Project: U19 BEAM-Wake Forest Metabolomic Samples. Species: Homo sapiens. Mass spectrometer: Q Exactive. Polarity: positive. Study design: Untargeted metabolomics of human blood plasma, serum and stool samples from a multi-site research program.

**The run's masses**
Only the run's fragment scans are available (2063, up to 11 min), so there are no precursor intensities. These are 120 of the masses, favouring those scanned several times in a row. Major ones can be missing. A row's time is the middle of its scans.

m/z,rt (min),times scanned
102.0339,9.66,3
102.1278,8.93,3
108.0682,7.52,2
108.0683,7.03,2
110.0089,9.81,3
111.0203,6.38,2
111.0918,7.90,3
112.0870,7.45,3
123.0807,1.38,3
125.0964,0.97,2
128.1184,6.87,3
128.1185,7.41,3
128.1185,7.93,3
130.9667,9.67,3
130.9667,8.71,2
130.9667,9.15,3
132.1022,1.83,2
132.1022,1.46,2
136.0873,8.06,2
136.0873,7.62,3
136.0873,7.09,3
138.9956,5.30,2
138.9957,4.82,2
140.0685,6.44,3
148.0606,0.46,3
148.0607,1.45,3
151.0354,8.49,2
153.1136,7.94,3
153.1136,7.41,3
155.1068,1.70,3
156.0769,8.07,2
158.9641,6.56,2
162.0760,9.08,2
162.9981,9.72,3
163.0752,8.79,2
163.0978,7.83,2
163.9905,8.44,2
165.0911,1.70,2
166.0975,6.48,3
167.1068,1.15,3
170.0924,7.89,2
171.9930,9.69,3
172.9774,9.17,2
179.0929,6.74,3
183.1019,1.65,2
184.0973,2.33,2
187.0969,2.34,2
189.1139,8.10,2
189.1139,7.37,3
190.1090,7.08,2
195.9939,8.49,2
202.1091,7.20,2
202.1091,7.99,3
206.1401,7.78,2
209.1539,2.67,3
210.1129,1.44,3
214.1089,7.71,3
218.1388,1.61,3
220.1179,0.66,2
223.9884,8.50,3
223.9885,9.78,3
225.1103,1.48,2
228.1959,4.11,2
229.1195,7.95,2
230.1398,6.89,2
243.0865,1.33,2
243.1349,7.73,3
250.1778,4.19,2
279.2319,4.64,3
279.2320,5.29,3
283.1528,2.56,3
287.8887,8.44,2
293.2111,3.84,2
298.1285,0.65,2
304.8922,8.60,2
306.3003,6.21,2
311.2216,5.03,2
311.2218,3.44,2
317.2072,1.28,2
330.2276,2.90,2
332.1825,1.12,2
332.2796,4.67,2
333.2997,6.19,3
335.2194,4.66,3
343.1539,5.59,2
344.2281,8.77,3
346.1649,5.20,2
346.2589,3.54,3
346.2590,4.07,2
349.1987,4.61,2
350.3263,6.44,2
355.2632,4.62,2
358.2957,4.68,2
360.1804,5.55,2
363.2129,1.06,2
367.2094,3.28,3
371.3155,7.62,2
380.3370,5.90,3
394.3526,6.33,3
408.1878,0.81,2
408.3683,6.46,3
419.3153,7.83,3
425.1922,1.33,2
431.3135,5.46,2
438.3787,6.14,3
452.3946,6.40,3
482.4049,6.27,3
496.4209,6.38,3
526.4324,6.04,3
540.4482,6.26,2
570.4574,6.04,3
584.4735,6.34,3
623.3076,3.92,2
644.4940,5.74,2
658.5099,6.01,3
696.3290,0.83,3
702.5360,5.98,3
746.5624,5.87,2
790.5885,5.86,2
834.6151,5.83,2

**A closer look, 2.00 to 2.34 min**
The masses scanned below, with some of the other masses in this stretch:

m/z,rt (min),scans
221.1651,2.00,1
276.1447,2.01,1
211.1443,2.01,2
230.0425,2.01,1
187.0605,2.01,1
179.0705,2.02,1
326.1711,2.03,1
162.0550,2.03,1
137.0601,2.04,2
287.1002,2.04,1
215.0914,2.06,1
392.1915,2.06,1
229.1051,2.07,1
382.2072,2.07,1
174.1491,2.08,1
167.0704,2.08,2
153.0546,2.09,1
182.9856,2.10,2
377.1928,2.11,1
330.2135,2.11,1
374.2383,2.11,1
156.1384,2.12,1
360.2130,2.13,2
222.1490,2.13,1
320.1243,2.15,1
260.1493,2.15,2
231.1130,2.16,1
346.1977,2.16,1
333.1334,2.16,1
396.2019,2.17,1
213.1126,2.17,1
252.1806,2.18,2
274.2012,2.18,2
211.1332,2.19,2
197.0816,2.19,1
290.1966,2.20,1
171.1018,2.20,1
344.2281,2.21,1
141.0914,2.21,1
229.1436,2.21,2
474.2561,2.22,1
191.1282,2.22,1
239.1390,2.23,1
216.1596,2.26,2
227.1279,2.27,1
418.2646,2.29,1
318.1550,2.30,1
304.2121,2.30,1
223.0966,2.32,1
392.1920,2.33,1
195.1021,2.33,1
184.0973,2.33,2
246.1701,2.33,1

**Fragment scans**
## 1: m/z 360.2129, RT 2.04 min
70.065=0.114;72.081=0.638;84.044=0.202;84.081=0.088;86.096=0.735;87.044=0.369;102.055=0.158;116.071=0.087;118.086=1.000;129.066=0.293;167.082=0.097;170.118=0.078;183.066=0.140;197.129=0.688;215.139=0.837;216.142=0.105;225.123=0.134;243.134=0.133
[M+H]+ of C16H29N3O6; a weak lead is Glu-Ile-Val, CCC(C)C(NC(=O)C(N)CCC(=O)O)C(=O)NC(C(=O)O)C(C)C or something close to it. Class: Polypeptides.
Possible structures for C16H29N3O6 [M+H]+ (probability):
  Glu-Ile-Val, CCC(C)C(NC(=O)C(N)CCC(=O)O)C(=O)NC(C(=O)O)C(C)C, p=34%
  Glu-Leu-Val, CC(C)CC(NC(=O)C(N)CCC(=O)O)C(=O)NC(C(=O)O)C(C)C, p=9%
  other, p=57%
Fragment ions:
  243.134 C11H19N2O4+
  225.123 C11H17N2O3+
  215.139 C10H19N2O3+
  197.129 C10H17N2O2+
  183.066 C9H11O4+
  170.118 C9H16NO2+
  167.082 C8H11N2O2+
  129.066 C5H9N2O2+
  118.086 C5H12NO2+
  116.071 C5H10NO2+
  102.055 C4H8NO2+
  87.044 C4H7O2+
  86.096 C5H12N+
  84.081 C5H10N+
  84.044 C4H6NO+
  72.081 C4H10N+
  70.065 C4H8N+

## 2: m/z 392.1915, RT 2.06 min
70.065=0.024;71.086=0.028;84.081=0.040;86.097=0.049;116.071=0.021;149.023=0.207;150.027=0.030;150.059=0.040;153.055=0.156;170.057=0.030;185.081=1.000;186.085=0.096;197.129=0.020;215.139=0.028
Ion C17H30NO9+, likely [M+NH4]+ of C17H26O9; structure open.
Fragment ions:
  185.081 C9H13O4+
  153.055 C8H9O3+
  149.023 C8H5O3+

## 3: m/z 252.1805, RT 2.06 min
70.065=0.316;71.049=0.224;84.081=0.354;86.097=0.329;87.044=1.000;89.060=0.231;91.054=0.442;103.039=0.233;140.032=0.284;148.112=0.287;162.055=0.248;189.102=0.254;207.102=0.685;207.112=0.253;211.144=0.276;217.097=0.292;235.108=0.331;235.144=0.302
Tentative composition C11H26NO5+.

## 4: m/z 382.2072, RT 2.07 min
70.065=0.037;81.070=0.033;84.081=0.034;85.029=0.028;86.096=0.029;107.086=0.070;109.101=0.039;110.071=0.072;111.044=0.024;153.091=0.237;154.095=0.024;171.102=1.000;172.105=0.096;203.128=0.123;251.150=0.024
Ion C16H32NO9+, likely [M+NH4]+ of C16H28O9; structure open.
Fragment ions:
  203.128 C10H19O4+
  171.102 C9H15O3+
  153.091 C9H13O2+
  107.086 C8H11+

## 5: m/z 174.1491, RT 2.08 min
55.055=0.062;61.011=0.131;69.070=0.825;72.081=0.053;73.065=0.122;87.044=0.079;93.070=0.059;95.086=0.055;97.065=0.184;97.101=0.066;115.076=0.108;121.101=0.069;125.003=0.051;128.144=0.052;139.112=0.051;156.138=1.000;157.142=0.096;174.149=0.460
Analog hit: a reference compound | CCCC(C)CC(CN)CC(=O)O | [M+H]+ | delta -14.0157 | -CH2. So [M+H]+ of C9H19NO2. The link is tentative.
Fragment ions:
  174.149 precursor
  156.138 C9H18NO+ (loss of H2O)
  139.112 C9H15O+ (loss of H2O + NH3)
  121.101 C9H13+ (loss of 2 H2O + NH3)
  115.076 C6H11O2+ (loss of C3H9N)
  97.101 C7H13+ (loss of C2H7NO2)
  97.065 C6H9O+
  95.086 C7H11+
  93.070 C7H9+
  87.044 C4H7O2+ (loss of C5H13N)
  73.065 C4H9O+
  69.070 C5H9+
  55.055 C4H7+

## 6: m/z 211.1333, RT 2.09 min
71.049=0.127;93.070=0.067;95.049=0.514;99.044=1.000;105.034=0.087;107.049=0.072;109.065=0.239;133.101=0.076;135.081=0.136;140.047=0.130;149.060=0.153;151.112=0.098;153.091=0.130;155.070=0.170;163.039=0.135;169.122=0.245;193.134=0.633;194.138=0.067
Ion C12H19O3+, likely [M+H]+ of C12H18O3; structure open.
Fragment ions:
  169.122 C10H17O2+ (loss of C2H2O)
  155.070 C8H11O3+ (loss of C4H8)
  153.091 C9H13O2+ (loss of C3H6O)
  151.112 C10H15O+ (loss of C2H4O2)
  149.060 C9H9O2+
  140.047 C7H8O3+•
  135.081 C9H11O+ (loss of C3H8O2)
  133.101 C10H13+ (loss of C2H6O3)
  109.065 C7H9O+
  107.049 C7H7O+
  105.034 C7H5O+
  99.044 C5H7O2+
  95.049 C6H7O+
  93.070 C7H9+
  71.049 C4H7O+

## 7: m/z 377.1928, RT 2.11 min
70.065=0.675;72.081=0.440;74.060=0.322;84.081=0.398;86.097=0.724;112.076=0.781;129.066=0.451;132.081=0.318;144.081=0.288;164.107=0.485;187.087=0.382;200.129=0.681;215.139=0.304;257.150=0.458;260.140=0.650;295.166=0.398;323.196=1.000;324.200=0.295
By mass alone: 164.107 C10H14NO+, 144.081 C10H10N+, 132.081 C9H10N+, 129.066 C5H9N2O2+, 112.076 C6H10NO+, 86.097 C5H12N+, 84.081 C5H10N+, 74.060 C3H8NO+, 72.081 C4H10N+, 70.065 C4H8N+. Possible markers: 86.097 (leucine or isoleucine immonium), 84.081 (lysine or pipecolate immonium), 70.065 (proline immonium). Ranked ion formulas (unconfirmed): C17H25N6O4+, score 0.15. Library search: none.

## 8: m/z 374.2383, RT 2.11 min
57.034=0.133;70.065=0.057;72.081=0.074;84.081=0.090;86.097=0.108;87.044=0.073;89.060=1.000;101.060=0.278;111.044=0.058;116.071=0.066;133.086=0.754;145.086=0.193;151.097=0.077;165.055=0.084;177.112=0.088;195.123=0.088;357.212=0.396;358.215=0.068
Ion C15H36NO9+, likely [M+NH4]+ of C15H32O9; structure open.
Fragment ions:
  357.212 C15H33O9+ (loss of NH3)
  195.123 C8H19O5+
  177.112 C8H17O4+
  165.055 C9H9O3+
  151.097 C6H15O4+
  145.086 C7H13O3+
  133.086 C6H13O3+
  111.044 C6H7O2+
  101.060 C5H9O2+
  89.060 C4H9O2+
  87.044 C4H7O2+
  57.034 C3H5O+

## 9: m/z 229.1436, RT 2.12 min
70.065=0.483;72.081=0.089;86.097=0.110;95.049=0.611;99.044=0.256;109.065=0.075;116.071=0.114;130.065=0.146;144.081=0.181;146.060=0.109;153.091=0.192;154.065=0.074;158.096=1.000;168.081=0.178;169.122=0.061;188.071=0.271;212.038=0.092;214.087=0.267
By mass alone: 169.122 C10H17O2+, 158.096 C11H12N+, 153.091 C9H13O2+, 144.081 C10H10N+, 130.065 C9H8N+, 109.065 C7H9O+, 99.044 C5H7O2+, 95.049 C6H7O+, 86.097 C5H12N+, 72.081 C4H10N+, 70.065 C4H8N+. Possible markers: 70.065 (proline immonium). Formula: undetermined. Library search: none.

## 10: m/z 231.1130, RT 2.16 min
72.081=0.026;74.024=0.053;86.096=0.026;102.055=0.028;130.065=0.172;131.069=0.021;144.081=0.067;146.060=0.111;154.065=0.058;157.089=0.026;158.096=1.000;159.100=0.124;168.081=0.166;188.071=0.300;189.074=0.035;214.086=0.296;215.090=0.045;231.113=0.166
Neutral formula C13H14N2O2 ([M+H]+); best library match Tetrahydroharman-3-carboxylic acid, SMILES CC1NC(C(=O)O)Cc2c1[nH]c1ccccc21.
Fragment ions:
  231.113 precursor
  214.086 C13H12NO2+ (loss of NH3)
  188.071 C11H10NO2+ (loss of C2H5N)
  168.081 C12H10N+ (loss of CH5NO2)
  158.096 C11H12N+ (loss of C2H3NO2)
  154.065 C11H8N+ (loss of C2H7NO2)
  146.060 C9H8NO+ (loss of C4H7NO)
  144.081 C10H10N+ (loss of C3H5NO2)
  130.065 C9H8N+ indolylmethyl (quinolinium)
  102.055 C4H8NO2+
  74.024 C2H4NO2+

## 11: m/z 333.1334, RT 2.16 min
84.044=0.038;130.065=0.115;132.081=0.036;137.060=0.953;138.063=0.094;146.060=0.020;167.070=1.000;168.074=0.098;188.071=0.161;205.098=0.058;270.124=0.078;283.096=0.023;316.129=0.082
Ion formula C18H21O6+; adduct and structure open.
Fragment ions:
  167.070 C9H11O3+
  137.060 C8H9O2+

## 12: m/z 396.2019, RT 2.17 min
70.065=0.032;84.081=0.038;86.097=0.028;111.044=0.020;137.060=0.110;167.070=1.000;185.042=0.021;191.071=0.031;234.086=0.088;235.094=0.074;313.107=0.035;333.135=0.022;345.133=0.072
Ion C20H30NO7+, likely [M+NH4]+ of C20H26O7; structure open.
Possible structures for C20H26O7 [M+NH4]+ (probability):
  4,7,9,9'-Tetrahydroxy-3,3'-dimethoxy-8-O-4'-neolignan, COc1cc(C(O)C(CO)Oc2ccc(CCCO)cc2OC)ccc1O, p=8%
  CCOC(c1ccc(O)c(OC)c1)C(CO)c1cc(OC)c(O)c(OC)c1, p=3%
  COc1cc(C(OC)C(CO)Oc2ccc(C(C)O)cc2OC)ccc1O (in silico), p=3%
  other, p=86%
Fragment ions:
  167.070 C9H11O3+
  137.060 C8H9O2+

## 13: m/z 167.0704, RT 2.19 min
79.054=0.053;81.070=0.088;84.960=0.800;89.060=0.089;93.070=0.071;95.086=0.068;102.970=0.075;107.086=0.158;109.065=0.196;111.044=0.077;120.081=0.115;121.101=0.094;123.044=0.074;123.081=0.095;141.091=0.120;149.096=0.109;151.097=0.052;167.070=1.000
Precursor loses CO2 to 123.081, C3H2O3 to 81.070. By mass alone: 123.081 C8H11O+, 123.044 C7H7O2+, 111.044 C6H7O2+, 109.065 C7H9O+, 107.086 C8H11+, 95.086 C7H11+, 93.070 C7H9+, 89.060 C4H9O2+, 81.070 C6H9+, 79.054 C6H7+. Formula: undetermined. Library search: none.

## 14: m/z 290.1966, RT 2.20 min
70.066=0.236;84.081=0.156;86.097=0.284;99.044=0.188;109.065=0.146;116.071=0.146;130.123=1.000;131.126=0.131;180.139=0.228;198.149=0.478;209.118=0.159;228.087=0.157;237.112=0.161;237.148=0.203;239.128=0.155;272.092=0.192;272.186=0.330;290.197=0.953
Tentative composition C14H28NO5+.
Fragment ions:
  290.197 precursor
  272.186 C14H26NO4+ (loss of H2O)
  237.148 C14H21O3+ (loss of 2 H2O + NH3)
  209.118 C12H17O3+
  198.149 C11H20NO2+ (loss of C3H8O3)
  180.139 C11H18NO+
  130.123 C7H16NO+
  116.071 C5H10NO2+
  109.065 C7H9O+
  99.044 C5H7O2+
  86.097 C5H12N+
  84.081 C5H10N+
  70.066 C4H8N+

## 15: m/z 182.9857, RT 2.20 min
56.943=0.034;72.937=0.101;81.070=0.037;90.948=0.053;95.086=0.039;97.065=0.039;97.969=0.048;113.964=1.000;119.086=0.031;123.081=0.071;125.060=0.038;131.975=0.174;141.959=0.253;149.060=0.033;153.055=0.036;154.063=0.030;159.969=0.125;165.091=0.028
Likely inorganic or metal-containing ion.

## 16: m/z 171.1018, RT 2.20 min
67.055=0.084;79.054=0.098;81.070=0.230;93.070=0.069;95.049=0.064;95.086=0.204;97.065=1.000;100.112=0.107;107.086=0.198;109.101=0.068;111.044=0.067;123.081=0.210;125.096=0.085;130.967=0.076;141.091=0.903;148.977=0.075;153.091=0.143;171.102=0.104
Ion formula C9H15O3+; adduct and structure open.
Fragment ions:
  171.102 precursor
  153.091 C9H13O2+ (loss of H2O)
  141.091 C8H13O2+ (loss of CH2O)
  125.096 C8H13O+ (loss of CH2O2)
  123.081 C8H11O+ (loss of CH4O2)
  111.044 C6H7O2+ (loss of C3H8O)
  109.101 C8H13+ (loss of CH2O3)
  107.086 C8H11+ (loss of CH2O2 + H2O)
  97.065 C6H9O+ (loss of C3H6O2)
  95.086 C7H11+ (loss of C2H4O3)
  95.049 C6H7O+ (loss of C3H8O2)
  93.070 C7H9+ (loss of C2H6O3)
  81.070 C6H9+ (loss of C3H6O3)
  79.054 C6H7+ (loss of C3H8O3)
  67.055 C5H7+

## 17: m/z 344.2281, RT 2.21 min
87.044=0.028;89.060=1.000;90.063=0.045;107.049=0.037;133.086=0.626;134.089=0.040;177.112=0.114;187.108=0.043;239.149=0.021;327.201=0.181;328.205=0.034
[M+NH4]+ of C14H30O8: heptaethylene glycol, OCCOCCOCCOCCOCCOCCOCCO, or an isomer much like it. Class: Organooxygen compounds.
Possible structures for C14H30O8 [M+NH4]+ (probability):
  heptaethylene glycol, OCCOCCOCCOCCOCCOCCOCCO, p=48%
  other, p=52%
Fragment ions:
  327.201 C14H31O8+ (loss of NH3)
  177.112 C8H17O4+
  133.086 C6H13O3+
  89.060 C4H9O2+

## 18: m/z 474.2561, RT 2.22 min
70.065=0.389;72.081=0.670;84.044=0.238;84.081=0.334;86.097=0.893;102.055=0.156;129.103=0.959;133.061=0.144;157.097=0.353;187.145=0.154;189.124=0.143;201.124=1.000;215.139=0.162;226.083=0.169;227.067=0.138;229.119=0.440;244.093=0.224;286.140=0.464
Ion C20H36N5O8+, likely [M+H]+ of C20H35N5O8; structure open. Class: Polypeptides.
Fragment ions:
  286.140 C12H20N3O5+
  244.093 C9H14N3O5+
  229.119 C10H17N2O4+
  227.067 C9H11N2O5+
  226.083 C9H12N3O4+
  215.139 C10H19N2O3+
  201.124 C9H17N2O3+
  189.124 C8H17N2O3+
  187.145 C9H19N2O2+
  157.097 C7H13N2O2+
  133.061 C4H9N2O3+
  129.103 C6H13N2O+
  102.055 C4H8NO2+
  86.097 C5H12N+
  84.081 C5H10N+
  84.044 C4H6NO+
  72.081 C4H10N+
  70.065 C4H8N+

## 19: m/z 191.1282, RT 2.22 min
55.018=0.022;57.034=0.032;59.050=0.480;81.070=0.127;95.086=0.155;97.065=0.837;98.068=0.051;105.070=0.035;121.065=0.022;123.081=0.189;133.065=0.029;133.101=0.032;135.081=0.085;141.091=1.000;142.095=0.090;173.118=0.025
Ion C9H19O4+, likely [M+H]+ of C9H18O4; structure open.
Possible structures for C9H18O4 [M+H]+ (probability):
  2-(methoxymethyl)-4,6-dimethyloxane-3,5-diol, COCC1OC(C)C(O)C(C)C1O, p=4%
  methyl (6S)-6,8-dihydroxyoctanoate, COC(=O)CCCCC(O)CCO, p=4%
  2-(methoxymethyl)-5,6-dimethyloxane-3,4-diol, COCC1OC(C)C(C)C(O)C1O, p=4%
  other, p=88%
Fragment ions:
  141.091 C8H13O2+
  123.081 C8H11O+
  97.065 C6H9O+
  95.086 C7H11+
  81.070 C6H9+
  59.050 C3H7O+

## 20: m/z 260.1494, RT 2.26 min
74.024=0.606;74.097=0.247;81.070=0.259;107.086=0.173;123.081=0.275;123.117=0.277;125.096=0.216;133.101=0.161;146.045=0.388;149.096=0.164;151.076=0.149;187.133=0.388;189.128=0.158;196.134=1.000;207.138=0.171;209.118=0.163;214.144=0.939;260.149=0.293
Ion C12H22NO5+, likely [M+H]+ of C12H21NO5; structure open.
Possible structures for C12H21NO5 [M+H]+ (probability):
  NC(CC(=O)CCCCCCCC(=O)O)C(=O)O (in silico), p=13%
  other, p=87%
Fragment ions:
  260.149 precursor
  214.144 C11H20NO3+ (loss of CH2O2)
  196.134 C11H18NO2+ (loss of CH2O2 + H2O)
  187.133 C10H19O3+ (loss of C2H3NO2)
  151.076 C9H11O2+
  149.096 C10H13O+
  146.045 C5H8NO4+
  133.101 C10H13+
  125.096 C8H13O+
  123.117 C9H15+
  123.081 C8H11O+
  107.086 C8H11+
  81.070 C6H9+
  74.097 C4H12N+
  74.024 C2H4NO2+

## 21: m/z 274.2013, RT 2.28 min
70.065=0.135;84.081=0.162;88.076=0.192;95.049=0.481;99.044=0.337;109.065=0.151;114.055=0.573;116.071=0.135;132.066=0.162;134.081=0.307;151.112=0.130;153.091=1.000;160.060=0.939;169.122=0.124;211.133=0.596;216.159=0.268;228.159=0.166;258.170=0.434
Tentative composition C14H28NO4+. A better scan would help confirm this.
Fragment ions:
  258.170 C13H24NO4+ (loss of CH4)
  228.159 C12H22NO3+ (loss of C2H6O)
  216.159 C11H22NO3+ (loss of C3H6O)
  211.133 C12H19O3+
  169.122 C10H17O2+
  160.060 C6H10NO4+
  134.081 C5H12NO3+
  132.066 C5H10NO3+
  116.071 C5H10NO2+
  114.055 C5H8NO2+
  109.065 C7H9O+
  99.044 C5H7O2+
  95.049 C6H7O+
  88.076 C4H10NO+
  84.081 C5H10N+
  70.065 C4H8N+

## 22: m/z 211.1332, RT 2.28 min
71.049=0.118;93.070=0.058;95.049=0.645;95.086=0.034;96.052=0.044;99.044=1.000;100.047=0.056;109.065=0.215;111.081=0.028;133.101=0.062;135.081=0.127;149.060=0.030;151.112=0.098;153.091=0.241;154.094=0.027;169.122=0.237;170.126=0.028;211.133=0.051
Ion formula C12H19O3+; adduct and structure open.
Fragment ions:
  211.133 precursor
  169.122 C10H17O2+ (loss of C2H2O)
  153.091 C9H13O2+ (loss of C3H6O)
  151.112 C10H15O+ (loss of C2H4O2)
  135.081 C9H11O+ (loss of C3H8O2)
  133.101 C10H13+ (loss of C2H6O3)
  109.065 C7H9O+
  99.044 C5H7O2+
  95.049 C6H7O+
  93.070 C7H9+
  71.049 C4H7O+

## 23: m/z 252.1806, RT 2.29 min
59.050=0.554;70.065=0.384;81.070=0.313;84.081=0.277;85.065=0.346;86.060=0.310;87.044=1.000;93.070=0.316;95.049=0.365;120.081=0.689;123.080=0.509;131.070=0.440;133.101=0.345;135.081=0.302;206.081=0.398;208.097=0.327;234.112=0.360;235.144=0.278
Tentative composition C11H26NO5+. This ion alone may not settle the call.
Fragment ions:
  135.081 C9H11O+
  133.101 C10H13+
  131.070 C6H11O3+
  123.080 C8H11O+
  120.081 C8H10N+
  95.049 C6H7O+
  93.070 C7H9+
  87.044 C4H7O2+
  86.060 C4H8NO+
  85.065 C5H9O+
  84.081 C5H10N+
  81.070 C6H9+
  70.065 C4H8N+
  59.050 C3H7O+

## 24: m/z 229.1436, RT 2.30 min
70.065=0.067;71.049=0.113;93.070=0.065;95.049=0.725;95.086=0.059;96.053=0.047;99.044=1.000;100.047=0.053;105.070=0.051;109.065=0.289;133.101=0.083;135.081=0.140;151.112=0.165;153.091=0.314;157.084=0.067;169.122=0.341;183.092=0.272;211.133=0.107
Ion C12H21O4+, likely [M+H]+ of C12H20O4; structure open.
Fragment ions:
  211.133 C12H19O3+ (loss of H2O)
  169.122 C10H17O2+ (loss of C2H4O2)
  153.091 C9H13O2+ (loss of C3H8O2)
  151.112 C10H15O+ (loss of C2H6O3)
  135.081 C9H11O+
  133.101 C10H13+
  109.065 C7H9O+
  105.070 C8H9+
  99.044 C5H7O2+
  95.086 C7H11+
  95.049 C6H7O+
  93.070 C7H9+
  71.049 C4H7O+

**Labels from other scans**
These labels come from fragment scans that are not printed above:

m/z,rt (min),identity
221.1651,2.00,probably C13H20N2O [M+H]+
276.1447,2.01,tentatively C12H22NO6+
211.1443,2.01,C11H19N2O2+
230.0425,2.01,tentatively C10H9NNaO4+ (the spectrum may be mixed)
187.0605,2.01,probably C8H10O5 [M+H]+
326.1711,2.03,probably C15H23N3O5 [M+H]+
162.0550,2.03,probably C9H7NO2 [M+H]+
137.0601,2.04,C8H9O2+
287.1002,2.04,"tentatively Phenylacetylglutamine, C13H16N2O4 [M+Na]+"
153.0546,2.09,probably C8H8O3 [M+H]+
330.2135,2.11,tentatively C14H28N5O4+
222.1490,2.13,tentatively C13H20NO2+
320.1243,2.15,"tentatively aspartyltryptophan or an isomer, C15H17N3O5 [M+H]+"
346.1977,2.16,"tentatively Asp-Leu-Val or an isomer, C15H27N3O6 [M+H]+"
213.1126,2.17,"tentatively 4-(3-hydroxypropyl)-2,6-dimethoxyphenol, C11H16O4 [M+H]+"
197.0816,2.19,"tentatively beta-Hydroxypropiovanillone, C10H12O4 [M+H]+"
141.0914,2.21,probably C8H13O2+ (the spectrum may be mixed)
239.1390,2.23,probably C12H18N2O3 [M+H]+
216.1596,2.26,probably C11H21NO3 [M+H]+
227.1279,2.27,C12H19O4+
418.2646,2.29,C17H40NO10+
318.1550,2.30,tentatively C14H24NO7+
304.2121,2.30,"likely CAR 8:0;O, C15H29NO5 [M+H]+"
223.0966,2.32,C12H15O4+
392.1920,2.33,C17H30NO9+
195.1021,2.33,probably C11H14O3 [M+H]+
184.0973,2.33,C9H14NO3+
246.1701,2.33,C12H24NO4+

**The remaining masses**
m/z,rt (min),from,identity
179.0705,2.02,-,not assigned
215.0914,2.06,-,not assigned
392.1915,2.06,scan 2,probably C17H26O9 [M+NH4]+
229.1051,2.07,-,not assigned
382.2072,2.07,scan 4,probably C16H28O9 [M+NH4]+
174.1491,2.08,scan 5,probably C9H19NO2 [M+H]+
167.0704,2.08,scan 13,not assigned
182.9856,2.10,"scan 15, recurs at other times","probably an inorganic or metal-containing ion (perhaps background, or a peak's tail)"
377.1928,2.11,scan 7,not assigned
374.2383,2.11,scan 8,probably C15H32O9 [M+NH4]+
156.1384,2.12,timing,probably [M+H-H2O]+ of the molecule that gives 174.1491 (C9H19NO2)
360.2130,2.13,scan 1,"tentatively Glu-Ile-Val or an isomer, C16H29N3O6 [M+H]+"
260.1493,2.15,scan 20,probably C12H21NO5 [M+H]+
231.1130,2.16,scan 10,"putatively Tetrahydroharman-3-carboxylic acid, C13H14N2O2 [M+H]+"
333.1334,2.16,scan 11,C18H21O6+
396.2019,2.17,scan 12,probably C20H26O7 [M+NH4]+
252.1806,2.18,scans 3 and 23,tentatively C11H26NO5+
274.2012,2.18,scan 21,tentatively C14H28NO4+
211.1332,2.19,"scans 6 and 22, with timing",probably [M+H-H2O]+ of the molecule that gives 229.1436 (C12H20O4)
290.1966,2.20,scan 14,tentatively C14H28NO5+
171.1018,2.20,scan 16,C9H15O3+
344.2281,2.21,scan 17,"heptaethylene glycol or an isomer, C14H30O8 [M+NH4]+, usually a lab contaminant"
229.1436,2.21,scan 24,probably C12H20O4 [M+H]+
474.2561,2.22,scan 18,probably C20H35N5O8 [M+H]+
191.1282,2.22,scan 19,probably C9H18O4 [M+H]+

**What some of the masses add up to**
- At 2.08 min, 2 masses probably come from one molecule, C9H19NO2: 174.1491 [M+H]+ and 156.1384 [M+H-H2O]+.
- At 2.21 min, 2 masses probably come from one molecule, C12H20O4: 229.1436 [M+H]+ and 211.1332 [M+H-H2O]+.